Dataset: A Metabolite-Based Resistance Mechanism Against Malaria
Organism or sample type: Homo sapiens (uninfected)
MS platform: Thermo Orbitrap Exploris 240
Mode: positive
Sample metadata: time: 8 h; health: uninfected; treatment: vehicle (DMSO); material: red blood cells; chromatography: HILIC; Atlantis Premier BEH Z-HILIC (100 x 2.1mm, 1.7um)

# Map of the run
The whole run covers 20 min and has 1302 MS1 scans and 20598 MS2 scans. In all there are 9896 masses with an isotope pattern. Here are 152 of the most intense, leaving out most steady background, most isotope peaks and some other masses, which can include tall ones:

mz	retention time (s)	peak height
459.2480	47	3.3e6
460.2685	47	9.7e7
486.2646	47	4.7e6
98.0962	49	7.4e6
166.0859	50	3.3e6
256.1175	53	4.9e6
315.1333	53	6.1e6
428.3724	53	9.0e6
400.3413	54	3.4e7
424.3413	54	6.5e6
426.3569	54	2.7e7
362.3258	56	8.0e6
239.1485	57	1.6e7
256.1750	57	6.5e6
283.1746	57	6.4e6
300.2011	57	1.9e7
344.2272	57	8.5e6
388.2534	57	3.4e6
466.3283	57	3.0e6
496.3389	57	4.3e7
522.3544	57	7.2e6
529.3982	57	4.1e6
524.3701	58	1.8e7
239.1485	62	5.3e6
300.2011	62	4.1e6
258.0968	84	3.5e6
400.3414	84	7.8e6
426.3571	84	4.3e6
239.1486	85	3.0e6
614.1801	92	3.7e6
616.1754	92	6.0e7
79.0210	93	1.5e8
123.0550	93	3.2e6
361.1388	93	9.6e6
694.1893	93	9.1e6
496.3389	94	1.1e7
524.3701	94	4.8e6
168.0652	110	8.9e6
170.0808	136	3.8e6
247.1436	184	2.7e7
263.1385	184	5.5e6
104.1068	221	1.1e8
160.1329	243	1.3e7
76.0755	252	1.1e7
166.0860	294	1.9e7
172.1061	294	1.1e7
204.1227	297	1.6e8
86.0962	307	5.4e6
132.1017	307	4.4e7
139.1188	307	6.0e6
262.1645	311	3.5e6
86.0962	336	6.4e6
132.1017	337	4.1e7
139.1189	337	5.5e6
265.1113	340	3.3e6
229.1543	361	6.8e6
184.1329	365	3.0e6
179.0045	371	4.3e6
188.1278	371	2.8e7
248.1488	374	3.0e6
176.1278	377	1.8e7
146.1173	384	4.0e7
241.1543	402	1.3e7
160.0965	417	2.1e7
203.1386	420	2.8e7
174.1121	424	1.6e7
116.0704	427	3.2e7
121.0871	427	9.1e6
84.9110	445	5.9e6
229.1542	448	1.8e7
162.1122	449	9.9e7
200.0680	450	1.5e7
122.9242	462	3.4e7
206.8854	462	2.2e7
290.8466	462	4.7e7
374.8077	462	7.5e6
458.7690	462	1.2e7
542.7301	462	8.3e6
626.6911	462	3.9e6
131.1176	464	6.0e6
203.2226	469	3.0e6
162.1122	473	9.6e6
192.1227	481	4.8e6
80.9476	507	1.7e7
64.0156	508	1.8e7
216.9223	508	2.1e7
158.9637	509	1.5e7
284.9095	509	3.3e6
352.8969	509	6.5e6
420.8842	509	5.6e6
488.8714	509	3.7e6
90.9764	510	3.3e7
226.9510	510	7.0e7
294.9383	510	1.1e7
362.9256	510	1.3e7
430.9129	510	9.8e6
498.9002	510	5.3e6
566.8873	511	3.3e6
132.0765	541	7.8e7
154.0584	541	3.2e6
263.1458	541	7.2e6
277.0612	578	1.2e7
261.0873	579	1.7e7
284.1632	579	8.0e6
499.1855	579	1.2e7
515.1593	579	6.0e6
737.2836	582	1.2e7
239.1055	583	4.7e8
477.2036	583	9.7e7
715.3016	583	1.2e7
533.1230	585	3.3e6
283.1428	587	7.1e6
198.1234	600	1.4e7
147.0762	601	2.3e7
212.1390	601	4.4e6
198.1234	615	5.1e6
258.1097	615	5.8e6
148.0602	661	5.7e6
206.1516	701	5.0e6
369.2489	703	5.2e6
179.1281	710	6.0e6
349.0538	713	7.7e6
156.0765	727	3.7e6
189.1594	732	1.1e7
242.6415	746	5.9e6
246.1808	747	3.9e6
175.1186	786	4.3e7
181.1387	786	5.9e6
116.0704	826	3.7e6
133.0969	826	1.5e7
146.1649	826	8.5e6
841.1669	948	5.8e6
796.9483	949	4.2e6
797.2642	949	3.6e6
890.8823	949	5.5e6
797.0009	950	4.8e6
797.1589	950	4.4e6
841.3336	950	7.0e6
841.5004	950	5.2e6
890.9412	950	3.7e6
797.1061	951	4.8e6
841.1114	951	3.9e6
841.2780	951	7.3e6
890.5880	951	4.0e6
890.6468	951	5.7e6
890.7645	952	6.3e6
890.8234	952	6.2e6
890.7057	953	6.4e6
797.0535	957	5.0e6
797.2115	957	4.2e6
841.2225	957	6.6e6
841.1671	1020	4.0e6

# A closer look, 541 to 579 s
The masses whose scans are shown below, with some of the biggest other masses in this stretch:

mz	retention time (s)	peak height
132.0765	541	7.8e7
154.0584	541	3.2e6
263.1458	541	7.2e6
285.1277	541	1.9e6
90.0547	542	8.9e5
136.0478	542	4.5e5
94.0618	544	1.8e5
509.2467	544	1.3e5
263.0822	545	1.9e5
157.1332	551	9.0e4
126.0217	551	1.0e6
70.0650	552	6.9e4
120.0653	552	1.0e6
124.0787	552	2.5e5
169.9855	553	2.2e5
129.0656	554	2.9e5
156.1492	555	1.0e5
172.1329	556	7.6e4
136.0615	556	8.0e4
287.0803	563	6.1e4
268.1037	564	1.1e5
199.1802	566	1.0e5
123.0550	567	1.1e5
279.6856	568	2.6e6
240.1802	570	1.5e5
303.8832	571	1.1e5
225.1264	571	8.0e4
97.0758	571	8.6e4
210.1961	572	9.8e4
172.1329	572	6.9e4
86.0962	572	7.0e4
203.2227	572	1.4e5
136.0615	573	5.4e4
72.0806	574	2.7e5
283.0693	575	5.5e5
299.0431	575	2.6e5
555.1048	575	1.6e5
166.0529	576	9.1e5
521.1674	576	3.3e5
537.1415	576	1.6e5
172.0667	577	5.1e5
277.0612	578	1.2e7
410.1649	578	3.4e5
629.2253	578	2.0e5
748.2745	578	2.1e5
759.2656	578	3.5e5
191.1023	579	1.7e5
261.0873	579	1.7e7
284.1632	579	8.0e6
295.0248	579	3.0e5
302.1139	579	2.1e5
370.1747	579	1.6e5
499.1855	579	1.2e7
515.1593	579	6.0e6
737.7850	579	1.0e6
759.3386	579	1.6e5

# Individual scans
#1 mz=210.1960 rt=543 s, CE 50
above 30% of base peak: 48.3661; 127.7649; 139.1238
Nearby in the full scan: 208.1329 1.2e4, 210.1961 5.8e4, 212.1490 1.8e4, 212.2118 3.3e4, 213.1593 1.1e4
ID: Ion formula C12H24N3+; adduct and structure open. This scan alone may not settle the call. Much of the strong signal is not assigned to this ion.

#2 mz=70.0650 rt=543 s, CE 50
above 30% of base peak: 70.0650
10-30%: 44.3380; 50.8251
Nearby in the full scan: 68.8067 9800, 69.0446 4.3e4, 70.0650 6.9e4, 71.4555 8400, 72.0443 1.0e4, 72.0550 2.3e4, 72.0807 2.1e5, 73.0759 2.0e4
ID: Tentative composition C4H8N+. Possibly formed in the source.

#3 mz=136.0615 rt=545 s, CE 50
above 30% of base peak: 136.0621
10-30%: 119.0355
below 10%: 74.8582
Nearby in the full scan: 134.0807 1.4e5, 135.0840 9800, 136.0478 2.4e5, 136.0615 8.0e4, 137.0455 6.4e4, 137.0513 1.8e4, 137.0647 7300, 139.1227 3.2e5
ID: Ion formula C5H6N5+; adduct and structure open. This scan alone may not settle the call. The spectrum may be mixed.
Peak assignments: 136.0621: precursor; 119.0355: C5H3N4+ (NH3 lost)

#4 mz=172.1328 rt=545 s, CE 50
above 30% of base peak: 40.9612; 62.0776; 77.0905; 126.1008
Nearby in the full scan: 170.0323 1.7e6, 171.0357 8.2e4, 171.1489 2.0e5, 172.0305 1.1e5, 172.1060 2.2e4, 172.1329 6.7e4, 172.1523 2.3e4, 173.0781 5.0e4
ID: Ion formula C9H18NO2+; adduct and structure open. Much of the strong signal is not assigned to this ion. The spectrum may be mixed.

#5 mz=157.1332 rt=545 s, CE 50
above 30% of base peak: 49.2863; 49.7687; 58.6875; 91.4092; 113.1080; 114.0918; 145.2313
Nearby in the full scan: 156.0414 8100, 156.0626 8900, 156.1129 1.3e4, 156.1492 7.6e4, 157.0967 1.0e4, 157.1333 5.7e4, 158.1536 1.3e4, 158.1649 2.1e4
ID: C8H17N2O+; most likely C8H16N2O as [M+H]+. No structure assigned. Much of the strong signal is not assigned to this ion.

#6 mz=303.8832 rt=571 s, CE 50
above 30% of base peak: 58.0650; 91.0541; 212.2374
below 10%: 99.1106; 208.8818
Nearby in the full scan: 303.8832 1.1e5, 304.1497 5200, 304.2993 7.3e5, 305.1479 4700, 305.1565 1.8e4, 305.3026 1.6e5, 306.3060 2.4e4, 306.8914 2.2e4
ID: Small ions: 91.0541 C7H7+, 58.0650 C3H8N+. Often a marker: 91.0541 (benzyl or tropylium); isomers are possible. Formula: undetermined. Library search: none. The spectrum may be mixed.

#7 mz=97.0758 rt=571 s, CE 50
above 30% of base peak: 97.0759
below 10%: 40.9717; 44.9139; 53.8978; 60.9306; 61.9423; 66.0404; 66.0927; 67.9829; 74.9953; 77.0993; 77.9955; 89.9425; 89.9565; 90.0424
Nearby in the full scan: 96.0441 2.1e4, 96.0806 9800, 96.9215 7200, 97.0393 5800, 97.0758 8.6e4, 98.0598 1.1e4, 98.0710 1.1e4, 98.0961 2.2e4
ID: Ion formula C5H9N2+; adduct and structure open. This scan alone may not settle the call.

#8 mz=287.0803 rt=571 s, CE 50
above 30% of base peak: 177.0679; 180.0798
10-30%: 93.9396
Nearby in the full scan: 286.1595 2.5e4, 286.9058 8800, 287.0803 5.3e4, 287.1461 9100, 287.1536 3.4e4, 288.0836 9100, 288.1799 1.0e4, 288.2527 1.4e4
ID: Tentatively CCC1(COP(C)(=O)OC)COP(C)(=O)OC1 (C9H20O6P2, [M+H]+). This scan alone may not settle the call.
Peak assignments: 177.0679: C7H14O3P+
Chance of each structure for C9H20O6P2 [M+H]+: 0.66 CCC1(COP(C)(=O)OC)COP(C)(=O)OC1; 0.34 other

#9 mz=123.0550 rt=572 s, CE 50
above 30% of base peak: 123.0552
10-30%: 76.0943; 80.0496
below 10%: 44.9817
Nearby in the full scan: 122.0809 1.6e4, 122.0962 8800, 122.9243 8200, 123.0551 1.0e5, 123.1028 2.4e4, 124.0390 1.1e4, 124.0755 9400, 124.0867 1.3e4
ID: C6H7N2O+; most likely C6H6N2O as [M+H]+. No structure assigned.
Peak assignments: 123.0552: precursor; 80.0496: C5H6N+ (HNCO lost)
Chance of each structure for C6H6N2O [M+H]+: 0.43 Nicotinamide, NC(=O)c1cccnc1; 0.08 Isonicotinamide, NC(=O)c1ccncc1; 0.06 4H-pyrrolo[1,2-e][1,2,5]oxadiazine, C1=NOc2cccn2C1; 0.43 other

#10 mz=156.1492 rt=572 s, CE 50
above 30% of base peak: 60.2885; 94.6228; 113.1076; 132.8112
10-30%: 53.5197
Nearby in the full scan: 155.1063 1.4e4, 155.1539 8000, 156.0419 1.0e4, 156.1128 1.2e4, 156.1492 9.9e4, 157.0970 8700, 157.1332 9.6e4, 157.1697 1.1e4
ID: Ion formula C8H18N3+; adduct and structure open. This scan alone may not settle the call. Much of the strong signal is not assigned to this ion.

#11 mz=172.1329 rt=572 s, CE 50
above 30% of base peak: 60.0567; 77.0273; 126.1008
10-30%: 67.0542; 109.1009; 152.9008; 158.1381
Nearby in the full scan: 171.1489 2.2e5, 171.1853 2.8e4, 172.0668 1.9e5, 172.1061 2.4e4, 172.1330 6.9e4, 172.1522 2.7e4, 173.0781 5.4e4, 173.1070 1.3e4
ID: Ion formula C9H18NO2+; adduct and structure open. The spectrum may be mixed.

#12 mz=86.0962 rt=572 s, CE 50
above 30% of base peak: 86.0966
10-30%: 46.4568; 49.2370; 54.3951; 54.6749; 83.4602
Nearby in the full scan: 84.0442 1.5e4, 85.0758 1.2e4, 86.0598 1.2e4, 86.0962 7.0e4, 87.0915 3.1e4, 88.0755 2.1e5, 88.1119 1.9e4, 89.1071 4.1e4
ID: Ion formula C5H12N+; adduct and structure open. This scan alone may not settle the call.

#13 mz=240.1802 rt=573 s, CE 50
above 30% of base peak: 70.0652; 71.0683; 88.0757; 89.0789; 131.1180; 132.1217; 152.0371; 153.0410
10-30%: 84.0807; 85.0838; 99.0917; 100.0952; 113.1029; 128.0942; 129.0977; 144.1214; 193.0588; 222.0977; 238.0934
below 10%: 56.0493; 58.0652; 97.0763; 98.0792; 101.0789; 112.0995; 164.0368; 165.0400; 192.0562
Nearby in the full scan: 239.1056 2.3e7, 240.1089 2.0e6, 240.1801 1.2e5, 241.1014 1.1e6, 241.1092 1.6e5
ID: Small ions: 131.1180 C6H15N2O+, 99.0917 C5H11N2+, 97.0763 C5H9N2+. Formula: undetermined. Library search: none. The spectrum may be mixed.

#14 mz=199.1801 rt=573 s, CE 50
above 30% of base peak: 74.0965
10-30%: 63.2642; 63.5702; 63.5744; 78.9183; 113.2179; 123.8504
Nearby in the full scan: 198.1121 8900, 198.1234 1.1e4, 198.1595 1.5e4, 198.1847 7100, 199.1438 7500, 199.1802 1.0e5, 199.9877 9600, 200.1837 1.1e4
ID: C11H23N2O+; most likely C11H22N2O as [M+H]+. No structure assigned. Much of the strong signal is not assigned to this ion.

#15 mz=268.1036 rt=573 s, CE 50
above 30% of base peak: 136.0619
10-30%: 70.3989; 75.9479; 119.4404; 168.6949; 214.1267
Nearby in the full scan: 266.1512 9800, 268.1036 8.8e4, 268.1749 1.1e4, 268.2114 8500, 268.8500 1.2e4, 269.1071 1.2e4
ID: Ion formula C10H14N5O4+; adduct and structure open.
Peak assignments: 136.0619: C5H6N5+
Chance of each structure for C10H13N5O4 [M+H]+: 0.16 2-(hydroxymethyl)-5-(2-imino-1H-purin-9-yl)oxolane-3,4-diol, N=c1nc2c(c[nH]1)ncn2C1OC(CO)C(O)C1O; 0.05 Adenosine, Nc1ncnc2c1ncn2C1OC(CO)C(O)C1O; 0.05 2-(6-aminopurin-9-yl)oxane-3,4,5-triol, Nc1ncnc2c1ncn2C1OCC(O)C(O)C1O; 0.74 other

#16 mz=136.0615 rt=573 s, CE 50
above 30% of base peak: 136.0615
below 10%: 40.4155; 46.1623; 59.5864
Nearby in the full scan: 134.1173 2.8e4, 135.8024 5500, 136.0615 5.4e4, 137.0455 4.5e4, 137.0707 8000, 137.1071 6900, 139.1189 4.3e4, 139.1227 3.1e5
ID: Ion formula C5H6N5+; adduct and structure open. This scan alone may not settle the call.

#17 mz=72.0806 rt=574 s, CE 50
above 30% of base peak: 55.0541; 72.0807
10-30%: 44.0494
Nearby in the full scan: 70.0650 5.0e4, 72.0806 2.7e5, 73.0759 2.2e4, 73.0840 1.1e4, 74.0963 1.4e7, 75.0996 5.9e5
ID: C4H10N+; most likely C4H9N as [M+H]+. No structure assigned.
Peak assignments: 72.0807: precursor; 55.0541: C4H7+ (NH3 lost); 44.0494: C2H6N+ (C2H4 lost)
Chance of each structure: 0.22 Pyrrolidine, C1CCNC1 as [M+H]+; 0.03 1-aminobutan-2-ol, CCC(O)CN as [M+H-H2O]+; 0.75 other

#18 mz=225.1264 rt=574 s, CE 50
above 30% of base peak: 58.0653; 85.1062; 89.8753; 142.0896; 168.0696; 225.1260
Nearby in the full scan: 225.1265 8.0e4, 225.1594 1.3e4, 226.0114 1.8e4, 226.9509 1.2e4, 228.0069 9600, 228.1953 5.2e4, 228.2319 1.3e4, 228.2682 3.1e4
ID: Ion formula C8H21N2O3S+; adduct and structure open. Class: Organic sulfonic acids and derivatives. This scan alone may not settle the call.
Peak assignments: 225.1260: precursor; 168.0696: C5H14NO3S+ (C3H7N lost); 58.0653: C3H8N+

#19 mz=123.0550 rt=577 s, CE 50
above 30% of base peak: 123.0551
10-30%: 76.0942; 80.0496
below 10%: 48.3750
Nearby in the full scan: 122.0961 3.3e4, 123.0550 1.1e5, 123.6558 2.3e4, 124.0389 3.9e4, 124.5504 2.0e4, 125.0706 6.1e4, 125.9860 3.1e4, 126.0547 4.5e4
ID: Ion formula C6H7N2O+; adduct and structure open. This scan alone may not settle the call.

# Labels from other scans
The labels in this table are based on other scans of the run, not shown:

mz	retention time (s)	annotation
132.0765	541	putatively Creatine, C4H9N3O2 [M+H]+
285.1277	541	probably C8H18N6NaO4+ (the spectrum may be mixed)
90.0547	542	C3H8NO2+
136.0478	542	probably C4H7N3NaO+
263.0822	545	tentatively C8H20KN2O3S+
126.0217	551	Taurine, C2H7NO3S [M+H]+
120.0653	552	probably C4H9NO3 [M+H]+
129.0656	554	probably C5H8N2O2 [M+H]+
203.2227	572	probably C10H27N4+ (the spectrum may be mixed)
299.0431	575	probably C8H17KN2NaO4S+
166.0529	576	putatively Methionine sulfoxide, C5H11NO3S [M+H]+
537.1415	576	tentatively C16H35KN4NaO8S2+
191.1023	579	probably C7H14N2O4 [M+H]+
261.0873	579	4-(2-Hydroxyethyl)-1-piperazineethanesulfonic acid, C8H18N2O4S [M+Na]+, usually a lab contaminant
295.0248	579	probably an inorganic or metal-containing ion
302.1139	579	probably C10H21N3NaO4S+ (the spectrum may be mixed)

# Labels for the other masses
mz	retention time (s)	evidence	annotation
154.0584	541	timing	probably [M+Na]+ of the molecule that gives 132.0765 (putatively Creatine)
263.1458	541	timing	probably [2M+H]+ of the molecule that gives 132.0765 (putatively Creatine)
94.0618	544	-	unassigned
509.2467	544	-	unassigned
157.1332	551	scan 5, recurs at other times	probably C8H16N2O [M+H]+ (the spectrum may be mixed) (perhaps background, or a peak's tail)
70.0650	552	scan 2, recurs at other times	tentatively C4H8N+ (perhaps background, or a peak's tail)
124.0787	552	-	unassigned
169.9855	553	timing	probably [M+2Na-H]+ of the molecule that gives 126.0217 (Taurine)
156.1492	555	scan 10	probably C8H18N3+ (the spectrum may be mixed)
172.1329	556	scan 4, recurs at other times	probably C9H18NO2+ (the spectrum may be mixed) (perhaps background, or a peak's tail)
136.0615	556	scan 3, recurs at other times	probably C5H6N5+ (the spectrum may be mixed) (perhaps background, or a peak's tail)
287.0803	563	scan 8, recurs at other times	tentatively CCC1(COP(C)(=O)OC)COP(C)(=O)OC1, C9H20O6P2 [M+H]+, usually a lab contaminant (perhaps background, or a peak's tail)
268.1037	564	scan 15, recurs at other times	C10H14N5O4+ (perhaps background, or a peak's tail)
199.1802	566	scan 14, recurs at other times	probably C11H22N2O [M+H]+ (the spectrum may be mixed) (perhaps background, or a peak's tail)
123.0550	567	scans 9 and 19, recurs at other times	probably C6H6N2O [M+H]+ (perhaps background, or a peak's tail)
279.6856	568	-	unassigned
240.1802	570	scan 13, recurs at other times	unassigned (perhaps background, or a peak's tail)
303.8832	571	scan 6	unassigned
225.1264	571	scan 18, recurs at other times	probably C8H21N2O3S+ (perhaps background, or a peak's tail)
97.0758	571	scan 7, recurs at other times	probably C5H9N2+ (perhaps background, or a peak's tail)
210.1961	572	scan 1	probably C12H24N3+ (the spectrum may be mixed)
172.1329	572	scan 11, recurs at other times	probably C9H18NO2+ (the spectrum may be mixed) (perhaps background, or a peak's tail)
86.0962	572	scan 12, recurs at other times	probably C5H12N+ (perhaps background, or a peak's tail)
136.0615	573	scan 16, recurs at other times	probably C5H6N5+ (perhaps background, or a peak's tail)
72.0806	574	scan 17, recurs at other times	probably C4H9N [M+H]+ (perhaps background, or a peak's tail)
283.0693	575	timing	probably [M+2Na-H]+ of the molecule that gives 261.0873 (C8H18N2O4S), usually a lab contaminant
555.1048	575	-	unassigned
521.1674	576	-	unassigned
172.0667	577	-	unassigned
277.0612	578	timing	probably [M+K]+ of the molecule that gives 261.0873 (C8H18N2O4S), usually a lab contaminant
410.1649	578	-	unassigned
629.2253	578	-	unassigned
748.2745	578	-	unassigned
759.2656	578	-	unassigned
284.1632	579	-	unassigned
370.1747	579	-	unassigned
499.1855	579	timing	probably [2M+Na]+ of the molecule that gives 261.0873 (C8H18N2O4S), usually a lab contaminant
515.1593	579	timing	probably [2M+K]+ of the molecule that gives 261.0873 (C8H18N2O4S), usually a lab contaminant
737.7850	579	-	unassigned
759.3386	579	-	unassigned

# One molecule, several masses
- At 541 s, 3 masses probably come from one molecule, putatively Creatine (C4H9N3O2): 132.0765 [M+H]+, 154.0584 [M+Na]+ and 263.1458 [2M+H]+.
- At 551 s, 2 masses probably come from one molecule, Taurine (C2H7NO3S): 126.0217 [M+H]+ and 169.9855 [M+2Na-H]+.
- At 579 s, 5 masses probably come from one molecule, 4-(2-Hydroxyethyl)-1-piperazineethanesulfonic acid (C8H18N2O4S), usually a lab contaminant: 261.0873 [M+Na]+, 277.0612 [M+K]+, 283.0693 [M+2Na-H]+, 499.1855 [2M+Na]+ and 515.1593 [2M+K]+.